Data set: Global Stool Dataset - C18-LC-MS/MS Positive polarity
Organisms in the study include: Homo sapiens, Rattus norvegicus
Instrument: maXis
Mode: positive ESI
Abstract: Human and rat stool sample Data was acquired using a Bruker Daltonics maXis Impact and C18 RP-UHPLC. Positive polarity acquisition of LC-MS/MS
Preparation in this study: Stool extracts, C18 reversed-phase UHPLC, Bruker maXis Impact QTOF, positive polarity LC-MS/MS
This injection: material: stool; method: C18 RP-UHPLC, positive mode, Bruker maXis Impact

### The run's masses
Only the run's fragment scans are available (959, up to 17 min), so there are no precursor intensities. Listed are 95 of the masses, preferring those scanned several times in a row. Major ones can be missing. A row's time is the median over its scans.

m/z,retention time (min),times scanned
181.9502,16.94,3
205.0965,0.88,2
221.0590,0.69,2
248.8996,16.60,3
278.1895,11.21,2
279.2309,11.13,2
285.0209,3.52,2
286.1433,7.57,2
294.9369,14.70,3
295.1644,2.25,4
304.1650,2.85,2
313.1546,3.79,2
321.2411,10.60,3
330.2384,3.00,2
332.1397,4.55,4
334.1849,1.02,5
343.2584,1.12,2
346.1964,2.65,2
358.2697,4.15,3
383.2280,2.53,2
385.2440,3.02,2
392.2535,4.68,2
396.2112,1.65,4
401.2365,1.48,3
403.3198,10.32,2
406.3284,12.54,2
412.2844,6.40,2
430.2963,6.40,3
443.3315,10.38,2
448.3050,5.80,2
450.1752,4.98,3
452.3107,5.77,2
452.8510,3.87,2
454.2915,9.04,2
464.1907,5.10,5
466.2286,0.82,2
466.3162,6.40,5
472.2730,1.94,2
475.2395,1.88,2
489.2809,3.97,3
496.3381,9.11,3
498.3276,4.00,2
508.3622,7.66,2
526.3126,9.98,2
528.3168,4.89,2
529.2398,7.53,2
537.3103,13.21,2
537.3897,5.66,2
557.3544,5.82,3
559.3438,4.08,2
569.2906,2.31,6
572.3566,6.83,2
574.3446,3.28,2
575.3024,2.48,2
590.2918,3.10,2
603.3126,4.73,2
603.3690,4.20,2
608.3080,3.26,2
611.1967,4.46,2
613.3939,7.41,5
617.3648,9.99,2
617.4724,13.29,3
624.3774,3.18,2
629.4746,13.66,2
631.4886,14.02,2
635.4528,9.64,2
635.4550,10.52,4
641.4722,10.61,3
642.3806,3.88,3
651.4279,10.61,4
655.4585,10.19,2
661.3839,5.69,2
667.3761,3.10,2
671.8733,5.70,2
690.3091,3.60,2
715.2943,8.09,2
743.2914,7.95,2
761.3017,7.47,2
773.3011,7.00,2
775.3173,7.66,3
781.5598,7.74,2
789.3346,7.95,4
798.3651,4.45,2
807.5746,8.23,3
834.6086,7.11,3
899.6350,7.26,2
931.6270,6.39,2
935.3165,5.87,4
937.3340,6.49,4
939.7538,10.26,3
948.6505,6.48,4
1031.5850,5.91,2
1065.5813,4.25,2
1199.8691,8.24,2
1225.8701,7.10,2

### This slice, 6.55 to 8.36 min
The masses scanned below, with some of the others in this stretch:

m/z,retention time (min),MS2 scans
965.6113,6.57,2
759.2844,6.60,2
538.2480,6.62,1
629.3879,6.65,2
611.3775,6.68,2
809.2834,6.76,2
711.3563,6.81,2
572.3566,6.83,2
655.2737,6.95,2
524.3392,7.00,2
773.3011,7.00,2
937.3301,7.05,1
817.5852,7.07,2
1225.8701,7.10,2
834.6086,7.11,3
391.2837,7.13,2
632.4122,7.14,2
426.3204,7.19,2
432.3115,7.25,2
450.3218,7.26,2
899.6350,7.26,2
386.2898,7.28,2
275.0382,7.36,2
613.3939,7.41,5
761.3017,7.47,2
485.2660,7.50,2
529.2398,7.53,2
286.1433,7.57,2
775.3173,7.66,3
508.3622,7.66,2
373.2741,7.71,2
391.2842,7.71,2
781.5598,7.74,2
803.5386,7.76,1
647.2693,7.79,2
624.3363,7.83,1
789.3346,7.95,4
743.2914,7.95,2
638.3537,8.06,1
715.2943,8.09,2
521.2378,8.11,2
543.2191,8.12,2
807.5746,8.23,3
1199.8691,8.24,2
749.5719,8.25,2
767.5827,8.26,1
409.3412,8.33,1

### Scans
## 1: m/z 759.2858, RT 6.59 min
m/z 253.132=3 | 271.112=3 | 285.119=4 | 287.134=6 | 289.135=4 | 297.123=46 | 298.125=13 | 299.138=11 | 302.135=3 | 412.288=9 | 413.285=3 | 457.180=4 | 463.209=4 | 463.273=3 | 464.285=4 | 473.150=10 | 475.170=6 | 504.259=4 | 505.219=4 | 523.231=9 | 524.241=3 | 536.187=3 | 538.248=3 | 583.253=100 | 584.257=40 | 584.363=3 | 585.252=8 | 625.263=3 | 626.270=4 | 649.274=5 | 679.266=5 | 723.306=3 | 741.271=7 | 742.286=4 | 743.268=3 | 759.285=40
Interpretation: Likely formula C39H42N4O12 ([M+H]+, ion C39H43N4O12+). Confidence 0.90. Class: Tetrapyrroles and derivatives.
Annotated peaks: 759.285 C39H43N4O12+ (precursor) | 741.271 C39H41N4O11+ | 583.253 C33H35N4O6+ | 299.138 C17H19N2O3+ | 297.123 C17H17N2O3+

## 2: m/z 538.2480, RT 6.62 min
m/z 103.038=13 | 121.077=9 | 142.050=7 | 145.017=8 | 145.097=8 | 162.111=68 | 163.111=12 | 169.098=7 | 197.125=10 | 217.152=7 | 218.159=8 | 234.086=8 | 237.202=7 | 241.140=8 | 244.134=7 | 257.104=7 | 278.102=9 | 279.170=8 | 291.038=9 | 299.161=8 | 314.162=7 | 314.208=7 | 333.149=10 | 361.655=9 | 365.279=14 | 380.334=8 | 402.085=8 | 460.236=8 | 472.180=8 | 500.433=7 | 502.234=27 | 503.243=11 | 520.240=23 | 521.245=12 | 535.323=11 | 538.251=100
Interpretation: Fragments with one fitting formula: 142.050 C6H8NO3+, 103.038 C4H7O3+.

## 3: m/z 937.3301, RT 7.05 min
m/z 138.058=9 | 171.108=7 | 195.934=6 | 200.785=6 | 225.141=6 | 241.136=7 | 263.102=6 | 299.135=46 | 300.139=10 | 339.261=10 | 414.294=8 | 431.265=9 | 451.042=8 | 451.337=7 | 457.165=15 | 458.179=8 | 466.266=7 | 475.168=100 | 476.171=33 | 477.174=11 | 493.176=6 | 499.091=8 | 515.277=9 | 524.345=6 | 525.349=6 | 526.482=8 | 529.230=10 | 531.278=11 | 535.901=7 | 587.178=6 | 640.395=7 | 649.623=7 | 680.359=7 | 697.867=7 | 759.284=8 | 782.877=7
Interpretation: [M+H]+ of C45H52N4O18; a weak lead is Bilirubin diglucuronide, C=CC1=C(C)C(=Cc2[nH]c(Cc3[nH]c(C=C4NC(=O)C(C)=C4C=C)c(C)c3CCC(=O)OC3OC(C(=O)O)C(O)C(O)C3O)c(CCC(=O)OC3OC(C(=O)O)C(O)C(O)C3O)c2C)NC1=O or something close to it. Confidence 0.50.
Annotated peaks: 680.359 C42H50NO7+ | 524.345 C31H46N3O4+ | 414.294 C21H40N3O5+ | 263.102 C13H15N2O4+
Possible structures for C45H52N4O18 [M+H]+ (probability): 23% Bilirubin diglucuronide, C=CC1=C(C)C(=Cc2[nH]c(Cc3[nH]c(C=C4NC(=O)C(C)=C4C=C)c(C)c3CCC(=O)OC3OC(C(=O)O)C(O)C(O)C3O)c(CCC(=O)OC3OC(C(=O)O)C(O)C(O)C3O)c2C)NC1=O | 5% C=CC1=C(C)C(=CC2=NC(Cc3[nH]c(C=C4NC(=O)C(C)=C4C=C)c(C)c3CCC(=O)OC3OC(C(=O)O)C(O)C(O)C3O)C(CCC(=O)OC3OC(C(=O)O)C(O)C(O)C3O)=C2C)NC1=O | 72% not listed

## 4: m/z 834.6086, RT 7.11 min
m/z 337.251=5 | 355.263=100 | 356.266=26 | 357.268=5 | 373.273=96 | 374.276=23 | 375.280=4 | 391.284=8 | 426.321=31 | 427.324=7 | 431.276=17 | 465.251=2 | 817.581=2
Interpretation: The ion is C48H84NO10+. Confidence 0.97. Class: Steroids and steroid derivatives.
Annotated peaks: 431.276 C26H39O5+ | 426.321 C24H44NO5+ | 391.284 C24H39O4+ | 373.273 C24H37O3+ | 355.263 C24H35O2+ | 337.251 C24H33O+

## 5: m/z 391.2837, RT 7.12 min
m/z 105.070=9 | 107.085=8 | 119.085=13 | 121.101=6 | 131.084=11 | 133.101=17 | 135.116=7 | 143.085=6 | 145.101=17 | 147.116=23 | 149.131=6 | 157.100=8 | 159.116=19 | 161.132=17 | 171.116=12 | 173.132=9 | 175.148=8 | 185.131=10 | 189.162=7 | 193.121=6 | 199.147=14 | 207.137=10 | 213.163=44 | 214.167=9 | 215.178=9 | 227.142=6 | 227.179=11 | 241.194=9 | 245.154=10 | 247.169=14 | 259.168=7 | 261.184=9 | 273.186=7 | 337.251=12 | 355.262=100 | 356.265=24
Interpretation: [M+H-H2O]+ of cholic acid (C24H40O5); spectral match. CC(CCC(=O)O)C1CCC2C3C(O)CC4CC(O)CCC4(C)C3CC(O)C12C.
Annotated peaks: 355.262 C24H35O2+ | 337.251 C24H33O+ | 273.186 C18H25O2+ | 261.184 C17H25O2+ | 259.168 C17H23O2+ | 247.169 C16H23O2+ | 245.154 C16H21O2+ | 241.194 C18H25+ | 227.179 C17H23+ | 215.178 C16H23+ | 213.163 C16H21+ | 207.137 C13H19O2+ | 199.147 C15H19+ | 193.121 C12H17O2+ | 189.162 C14H21+ | 185.131 C14H17+ | 175.148 C13H19+ | 173.132 C13H17+ | 171.116 C13H15+ | 161.132 C12H17+ | 159.116 C12H15+ | 157.100 C12H13+ | 149.131 C11H17+ | 147.116 C11H15+ | 145.101 C11H13+ | 143.085 C11H11+ | 135.116 C10H15+ | 133.101 C10H13+ | 131.084 C10H11+ | 121.101 C9H13+ | 119.085 C9H11+ | 107.085 C8H11+ | 105.070 C8H9+

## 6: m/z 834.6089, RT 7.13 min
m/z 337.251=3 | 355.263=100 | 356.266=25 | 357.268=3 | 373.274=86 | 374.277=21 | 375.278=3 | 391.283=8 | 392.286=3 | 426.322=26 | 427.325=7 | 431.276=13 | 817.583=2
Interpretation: Comes out with scan 5, and the two masses fit one molecule, C24H40O5, as [M+H-H2O]+ there and [2M+NH4]+ here. The ion is then C48H84NO10+.
Annotated peaks: 431.276 C26H39O5+ | 426.322 C24H44NO5+ | 391.283 C24H39O4+ | 373.274 C24H37O3+ | 355.263 C24H35O2+

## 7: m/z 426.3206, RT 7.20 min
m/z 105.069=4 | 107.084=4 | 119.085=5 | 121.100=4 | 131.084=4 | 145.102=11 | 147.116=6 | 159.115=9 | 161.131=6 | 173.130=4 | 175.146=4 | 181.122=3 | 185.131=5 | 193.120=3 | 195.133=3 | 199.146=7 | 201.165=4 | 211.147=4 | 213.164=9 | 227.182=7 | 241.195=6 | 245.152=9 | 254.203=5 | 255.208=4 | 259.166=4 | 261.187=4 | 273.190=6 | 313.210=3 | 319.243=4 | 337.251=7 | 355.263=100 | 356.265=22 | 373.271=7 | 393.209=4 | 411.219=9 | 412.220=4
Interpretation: Elutes with scan 5, and the two masses fit one molecule, C24H40O5, as [M+H-H2O]+ there and [M+NH4]+ here. cholic acid, CC(CCC(=O)O)C1CCC2C3C(O)CC4CC(O)CCC4(C)C3CC(O)C12C or a close isomer (C24H40O5, [M+NH4]+). Confidence 0.99.
Annotated peaks: 373.271 C24H37O3+ | 355.263 C24H35O2+ | 337.251 C24H33O+ | 213.164 C16H21+ | 211.147 C16H19+ | 161.131 C12H17+ | 159.115 C12H15+ | 147.116 C11H15+ | 121.100 C9H13+ | 119.085 C9H11+ | 107.084 C8H11+
Possible structures for C24H40O5 [M+NH4]+ (probability): 42% cholic acid, CC(CCC(=O)O)C1CCC2C3C(O)CC4CC(O)CCC4(C)C3CC(O)C12C | 6% CC(CCC(=O)O)C1C(O)CC2C3C(O)CC4CCCCC4(C)C3CC(O)C21C | 6% CC(CCC(=O)O)C1CC(O)C2C3CCC4CC(O)CCC4(C)C3C(O)CC12C | 5% avicholic acid, CC(CCC(=O)O)C1C(O)CC2C3C(O)CC4CC(O)CCC4(C)C3CCC21C | 3% CC(CCC(=O)O)C1CCC2C3C(O)CC4CC(O)CCC4(C)C3C(O)CC12C | 38% not listed

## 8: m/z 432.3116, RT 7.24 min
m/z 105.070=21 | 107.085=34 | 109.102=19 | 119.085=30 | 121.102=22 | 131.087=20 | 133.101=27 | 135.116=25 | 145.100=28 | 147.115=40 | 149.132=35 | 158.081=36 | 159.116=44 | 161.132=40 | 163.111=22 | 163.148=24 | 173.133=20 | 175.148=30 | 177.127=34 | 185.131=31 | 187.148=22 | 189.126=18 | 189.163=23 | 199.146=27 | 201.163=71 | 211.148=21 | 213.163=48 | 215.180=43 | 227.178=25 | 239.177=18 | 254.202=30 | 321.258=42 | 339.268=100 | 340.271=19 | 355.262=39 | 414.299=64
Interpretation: The ion is C26H42NO4+. Possibly formed in the source. Confidence 1.00.
Annotated peaks: 414.299 C26H40NO3+ | 355.262 C24H35O2+ | 339.268 C24H35O+ | 321.258 C24H33+ | 254.202 C19H26+• | 239.177 C18H23+ | 227.178 C17H23+ | 215.180 C16H23+ | 213.163 C16H21+ | 211.148 C16H19+ | 201.163 C15H21+ | 189.163 C14H21+ | 189.126 C13H17O+ | 187.148 C14H19+ | 185.131 C14H17+ | 177.127 C12H17O+ | 175.148 C13H19+ | 173.133 C13H17+ | 163.148 C12H19+ | 163.111 C11H15O+ | 161.132 C12H17+ | 159.116 C12H15+ | 158.081 C7H12NO3+ | 149.132 C11H17+ | 147.115 C11H15+ | 145.100 C11H13+ | 135.116 C10H15+ | 133.101 C10H13+ | 121.102 C9H13+ | 119.085 C9H11+ | 109.102 C8H13+ | 107.085 C8H11+ | 105.070 C8H9+

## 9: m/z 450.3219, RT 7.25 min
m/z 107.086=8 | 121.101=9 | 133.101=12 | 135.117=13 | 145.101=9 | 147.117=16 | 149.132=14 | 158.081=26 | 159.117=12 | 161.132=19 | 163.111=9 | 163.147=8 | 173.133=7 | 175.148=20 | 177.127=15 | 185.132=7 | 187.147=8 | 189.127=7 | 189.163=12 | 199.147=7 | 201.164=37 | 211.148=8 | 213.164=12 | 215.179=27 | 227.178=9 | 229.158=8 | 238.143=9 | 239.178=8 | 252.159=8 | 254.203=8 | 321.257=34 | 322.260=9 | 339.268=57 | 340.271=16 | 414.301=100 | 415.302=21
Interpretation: The ion is C26H44NO5+. Possibly formed in the source. Confidence 1.00.
Annotated peaks: 414.301 C26H40NO3+ | 339.268 C24H35O+ | 321.257 C24H33+ | 252.159 C14H22NO3+ | 239.178 C18H23+ | 238.143 C13H20NO3+ | 229.158 C16H21O+ | 227.178 C17H23+ | 215.179 C16H23+ | 213.164 C16H21+ | 211.148 C16H19+ | 201.164 C15H21+ | 199.147 C15H19+ | 189.163 C14H21+ | 189.127 C13H17O+ | 187.147 C14H19+ | 185.132 C14H17+ | 177.127 C12H17O+ | 175.148 C13H19+ | 173.133 C13H17+ | 163.147 C12H19+ | 163.111 C11H15O+ | 161.132 C12H17+ | 159.117 C12H15+ | 158.081 C7H12NO3+ | 149.132 C11H17+ | 147.117 C11H15+ | 145.101 C11H13+ | 135.117 C10H15+ | 133.101 C10H13+ | 121.101 C9H13+ | 107.086 C8H11+

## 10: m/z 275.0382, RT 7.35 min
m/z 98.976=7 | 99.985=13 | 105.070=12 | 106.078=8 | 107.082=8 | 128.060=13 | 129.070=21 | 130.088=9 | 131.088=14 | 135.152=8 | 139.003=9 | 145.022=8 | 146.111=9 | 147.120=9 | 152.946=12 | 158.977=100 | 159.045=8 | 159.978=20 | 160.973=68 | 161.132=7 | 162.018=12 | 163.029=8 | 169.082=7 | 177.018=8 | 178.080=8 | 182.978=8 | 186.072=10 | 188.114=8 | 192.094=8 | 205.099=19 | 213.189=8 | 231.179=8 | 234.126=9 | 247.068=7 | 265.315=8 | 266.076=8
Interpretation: Best ion formula, uncertain: C16H13Cl2+. Much of the strong signal is not assigned to this ion.

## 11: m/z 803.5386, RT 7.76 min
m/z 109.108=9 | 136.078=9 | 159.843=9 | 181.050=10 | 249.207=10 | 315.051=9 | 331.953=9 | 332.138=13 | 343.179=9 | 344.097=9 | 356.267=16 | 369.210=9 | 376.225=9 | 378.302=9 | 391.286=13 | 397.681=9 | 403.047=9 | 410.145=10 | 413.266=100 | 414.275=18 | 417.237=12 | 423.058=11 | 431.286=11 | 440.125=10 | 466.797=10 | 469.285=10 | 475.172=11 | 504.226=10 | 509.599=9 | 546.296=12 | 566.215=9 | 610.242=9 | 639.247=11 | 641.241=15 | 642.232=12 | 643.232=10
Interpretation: The ion is C48H76NaO8+. This scan alone may not settle the call. Confidence 0.96.
Annotated peaks: 546.296 C32H43NaO6+• | 417.237 C26H34NaO3+ | 391.286 C24H39O4+ | 356.267 C22H37NaO2+• | 315.051 C16H11O7+ | 249.207 C13H29O4+ | 181.050 C9H9O4+

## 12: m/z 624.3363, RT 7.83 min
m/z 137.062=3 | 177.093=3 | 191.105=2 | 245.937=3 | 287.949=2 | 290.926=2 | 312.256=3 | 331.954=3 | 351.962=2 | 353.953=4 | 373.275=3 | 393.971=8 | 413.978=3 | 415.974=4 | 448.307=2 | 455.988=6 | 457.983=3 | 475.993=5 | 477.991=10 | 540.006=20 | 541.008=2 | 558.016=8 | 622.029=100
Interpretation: Best ion formula, uncertain: C32H50NO11+. The call may need more than this one scan. Much of the strong signal is not assigned to this ion.

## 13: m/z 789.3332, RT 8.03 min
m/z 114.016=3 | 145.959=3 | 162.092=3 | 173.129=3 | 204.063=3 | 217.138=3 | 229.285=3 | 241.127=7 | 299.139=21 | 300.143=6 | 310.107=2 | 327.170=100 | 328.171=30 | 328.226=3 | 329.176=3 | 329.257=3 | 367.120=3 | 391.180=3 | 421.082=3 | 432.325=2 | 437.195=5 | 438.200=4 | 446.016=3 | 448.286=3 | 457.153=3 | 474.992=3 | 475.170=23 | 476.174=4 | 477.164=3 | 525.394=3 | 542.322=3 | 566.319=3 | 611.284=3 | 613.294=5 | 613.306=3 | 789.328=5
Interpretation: Best ion formula, uncertain: C41H49N4O12+. Confidence 0.54.
Annotated peaks: 789.328 C41H49N4O12+ (precursor) | 327.170 C19H23N2O3+ | 299.139 C17H19N2O3+ | 241.127 C9H21O7+
Possible structures for C41H48N4O12 [M+H]+ (probability): 8% C=C1CC2C=Nc3cc(OCCCCCOc4cc5c(cc4C)C(=O)N4CC(=C)CC4C(O)N5C(=O)OCC(=O)CCOCCC(=O)O)c(OC)cc3C(=O)N2C1 | 4% C=CCOC(=O)N1c2cc(OCCCCCOc3cc4c(cc3OC)C(=O)N3CC(=C)CC3C(O)N4C(=O)OCC=C)c(OC)cc2C(=O)N2CC(=C)CC2C1O | 4% C=CC1=C(C)C(=Cc2[nH]c(Cc3[nH]c(C=C4NC(=O)C(C)=C4C=C)c(C)c3CCC(=O)OCC)c(CCC(=O)OC3OC(C(=O)O)C(O)C(O)C3O)c2C)NC1=O (in silico) | 84% not listed

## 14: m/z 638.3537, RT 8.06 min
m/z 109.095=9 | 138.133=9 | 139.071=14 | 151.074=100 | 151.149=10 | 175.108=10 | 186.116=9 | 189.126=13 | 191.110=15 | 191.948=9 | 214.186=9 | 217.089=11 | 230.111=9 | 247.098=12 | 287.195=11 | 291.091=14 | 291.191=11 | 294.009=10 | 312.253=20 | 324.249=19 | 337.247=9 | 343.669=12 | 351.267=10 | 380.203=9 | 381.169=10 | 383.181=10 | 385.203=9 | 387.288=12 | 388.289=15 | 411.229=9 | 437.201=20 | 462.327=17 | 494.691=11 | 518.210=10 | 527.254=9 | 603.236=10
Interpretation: Likely formula C33H51NO11 ([M+H]+, ion C33H52NO11+). This scan alone may not settle the call. Confidence 0.72.
Annotated peaks: 437.201 C19H33O11+ | 387.288 C25H39O3+ | 385.203 C16H33O10+ | 351.267 C25H35O+ | 312.253 C18H34NO3+ | 294.009 C8H8NO11+ | 291.091 C8H19O11+ | 247.098 C14H15O4+ | 217.089 C16H11N+• | 189.126 C13H17O+ | 151.074 C9H11O2+

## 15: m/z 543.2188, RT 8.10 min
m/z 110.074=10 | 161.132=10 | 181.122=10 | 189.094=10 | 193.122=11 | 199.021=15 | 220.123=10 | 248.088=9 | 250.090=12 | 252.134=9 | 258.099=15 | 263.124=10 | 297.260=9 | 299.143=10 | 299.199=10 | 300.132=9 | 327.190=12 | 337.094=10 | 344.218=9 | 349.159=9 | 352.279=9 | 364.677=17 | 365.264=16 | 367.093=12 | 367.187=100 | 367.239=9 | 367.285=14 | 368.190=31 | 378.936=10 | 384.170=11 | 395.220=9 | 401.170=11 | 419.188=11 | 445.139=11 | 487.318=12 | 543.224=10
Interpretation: Best ion formula, uncertain: C27H36NaO10+. Confidence 0.80.
Annotated peaks: 543.224 C27H36NaO10+ (precursor) | 367.187 C21H28NaO4+ | 349.159 C17H26NaO6+ | 263.124 C13H20NaO4+ | 258.099 C17H15NaO+• | 199.021 C6H8NaO6+ | 193.122 C12H17O2+ | 181.122 C11H17O2+ | 161.132 C12H17+

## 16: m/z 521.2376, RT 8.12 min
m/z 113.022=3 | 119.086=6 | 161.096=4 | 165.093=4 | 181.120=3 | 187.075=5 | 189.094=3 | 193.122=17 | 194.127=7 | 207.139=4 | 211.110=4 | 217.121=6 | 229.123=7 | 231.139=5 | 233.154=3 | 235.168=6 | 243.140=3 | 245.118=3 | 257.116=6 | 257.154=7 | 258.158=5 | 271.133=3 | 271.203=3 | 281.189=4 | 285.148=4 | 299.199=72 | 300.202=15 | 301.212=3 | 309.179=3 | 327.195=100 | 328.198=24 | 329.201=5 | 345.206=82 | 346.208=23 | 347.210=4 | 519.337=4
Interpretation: [M+H]+ of C27H36O10; a weak lead is CCCCCc1cc(O)c2c(c1)OC(C)(C)C1CCC(C(=O)OC3OC(C(=O)O)C(O)C(O)C3O)=CC21 or something close to it. Confidence 0.50.
Annotated peaks: 345.206 C21H29O4+ | 327.195 C21H27O3+ | 299.199 C20H27O2+ | 257.154 C17H21O2+ | 257.116 C16H17O3+ | 235.168 C15H23O2+ | 231.139 C15H19O2+ | 229.123 C15H17O2+ | 217.121 C14H17O2+ | 207.139 C13H19O2+ | 193.122 C12H17O2+ | 187.075 C12H11O2+ | 161.096 C11H13O+ | 119.086 C9H11+
Possible structures for C27H36O10 [M+H]+ (probability): 38% CCCCCc1cc(O)c2c(c1)OC(C)(C)C1CCC(C(=O)OC3OC(C(=O)O)C(O)C(O)C3O)=CC21 | 5% CCCCCc1cc(OC2OC(C(=O)O)C(O)C(O)C2O)c2c(c1)OC(C)(C)C1CCC(C(=O)O)=CC21 | 57% not listed

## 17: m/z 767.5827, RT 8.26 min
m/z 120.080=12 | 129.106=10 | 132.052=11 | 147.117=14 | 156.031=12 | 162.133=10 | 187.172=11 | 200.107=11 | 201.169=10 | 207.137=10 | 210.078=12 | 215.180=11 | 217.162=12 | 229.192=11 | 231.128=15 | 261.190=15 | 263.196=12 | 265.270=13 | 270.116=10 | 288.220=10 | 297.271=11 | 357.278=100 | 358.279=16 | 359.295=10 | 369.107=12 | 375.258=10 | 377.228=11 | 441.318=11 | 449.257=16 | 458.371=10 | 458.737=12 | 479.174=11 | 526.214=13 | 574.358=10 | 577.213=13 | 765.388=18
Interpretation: Fragments with one fitting formula: 147.117 C11H15+, 120.080 C8H10N+.

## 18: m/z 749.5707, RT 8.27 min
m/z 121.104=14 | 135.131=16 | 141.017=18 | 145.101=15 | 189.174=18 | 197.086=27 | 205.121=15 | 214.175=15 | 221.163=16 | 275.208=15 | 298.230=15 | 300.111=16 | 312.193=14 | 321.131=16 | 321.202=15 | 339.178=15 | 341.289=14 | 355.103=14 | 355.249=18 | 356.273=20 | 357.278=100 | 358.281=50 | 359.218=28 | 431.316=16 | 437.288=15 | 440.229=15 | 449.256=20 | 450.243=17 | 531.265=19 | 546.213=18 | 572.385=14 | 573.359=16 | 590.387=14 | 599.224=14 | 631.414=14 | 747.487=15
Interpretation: Best ion formula, uncertain: C48H77O6+. Much of the strong signal is not assigned to this ion.

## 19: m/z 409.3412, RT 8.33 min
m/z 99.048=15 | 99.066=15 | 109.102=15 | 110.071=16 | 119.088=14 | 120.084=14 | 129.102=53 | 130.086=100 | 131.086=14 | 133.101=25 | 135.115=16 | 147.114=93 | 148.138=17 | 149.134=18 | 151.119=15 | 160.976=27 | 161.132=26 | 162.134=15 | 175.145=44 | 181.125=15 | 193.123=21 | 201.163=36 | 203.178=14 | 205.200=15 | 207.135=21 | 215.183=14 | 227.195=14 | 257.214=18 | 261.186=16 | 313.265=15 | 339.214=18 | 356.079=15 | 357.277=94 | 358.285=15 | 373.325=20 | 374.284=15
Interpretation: The ion is C24H45N2O3+. This scan alone may not settle the call.

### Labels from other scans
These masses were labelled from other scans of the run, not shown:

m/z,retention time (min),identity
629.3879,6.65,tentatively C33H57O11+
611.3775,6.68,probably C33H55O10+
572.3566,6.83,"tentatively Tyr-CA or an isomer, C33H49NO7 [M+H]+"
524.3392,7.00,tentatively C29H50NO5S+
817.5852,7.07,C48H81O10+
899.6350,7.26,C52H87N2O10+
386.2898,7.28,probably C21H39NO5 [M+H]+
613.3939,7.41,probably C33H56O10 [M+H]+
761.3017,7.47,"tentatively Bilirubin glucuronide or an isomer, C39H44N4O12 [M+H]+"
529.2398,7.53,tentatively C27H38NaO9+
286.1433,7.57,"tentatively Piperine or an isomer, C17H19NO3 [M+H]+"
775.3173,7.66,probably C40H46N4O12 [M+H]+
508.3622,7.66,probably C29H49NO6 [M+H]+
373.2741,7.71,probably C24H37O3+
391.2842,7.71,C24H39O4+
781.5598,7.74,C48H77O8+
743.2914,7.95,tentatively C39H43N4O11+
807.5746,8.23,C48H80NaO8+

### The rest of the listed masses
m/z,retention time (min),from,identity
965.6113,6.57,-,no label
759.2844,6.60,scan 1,probably C39H42N4O12 [M+H]+
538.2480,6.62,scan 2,no label
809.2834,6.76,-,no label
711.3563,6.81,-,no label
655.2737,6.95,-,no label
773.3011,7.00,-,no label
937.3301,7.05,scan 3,"tentatively Bilirubin diglucuronide or an isomer, C45H52N4O18 [M+H]+"
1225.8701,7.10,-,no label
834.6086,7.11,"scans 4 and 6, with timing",probably [2M+NH4]+ of the molecule that gives 426.3204 (cholic acid or an isomer)
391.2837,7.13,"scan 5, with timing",probably [M+H-H2O]+ of the molecule that gives 426.3204 (cholic acid or an isomer)
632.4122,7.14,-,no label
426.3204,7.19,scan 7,"cholic acid or an isomer, C24H40O5 [M+NH4]+"
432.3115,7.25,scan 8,C26H42NO4+
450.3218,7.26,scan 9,C26H44NO5+
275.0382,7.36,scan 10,tentatively C16H13Cl2+ (the spectrum may be mixed)
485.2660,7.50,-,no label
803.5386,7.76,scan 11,probably C48H76NaO8+
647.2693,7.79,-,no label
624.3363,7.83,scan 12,tentatively C32H50NO11+ (the spectrum may be mixed)
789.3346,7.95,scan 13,tentatively C41H49N4O12+
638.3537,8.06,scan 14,probably C33H51NO11 [M+H]+
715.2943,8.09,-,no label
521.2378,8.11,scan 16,"tentatively CCCCCc1cc(O)c2c(c1)OC(C)(C)C1CCC(C(=O)OC3OC(C(=O)O)C(O)C(O)C3O)=CC21 or an isomer, C27H36O10 [M+H]+"
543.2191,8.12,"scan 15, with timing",probably [M+Na]+ of the molecule that gives 521.2378 (C27H36O10)
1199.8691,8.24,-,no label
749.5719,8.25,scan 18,tentatively C48H77O6+ (the spectrum may be mixed)
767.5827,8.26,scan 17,no label
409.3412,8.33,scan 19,probably C24H45N2O3+

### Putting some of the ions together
- At 7.19 min, 3 masses probably come from one molecule, cholic acid or an isomer (C24H40O5): 426.3204 [M+NH4]+, 391.2837 [M+H-H2O]+ and 834.6086 [2M+NH4]+.
- At 8.11 min, 2 masses probably come from one molecule, tentatively CCCCCc1cc(O)c2c(c1)OC(C)(C)C1CCC(C(=O)OC3OC(C(=O)O)C(O)C(O)C3O)=CC21 or an isomer (C27H36O10): 521.2378 [M+H]+ and 543.2191 [M+Na]+.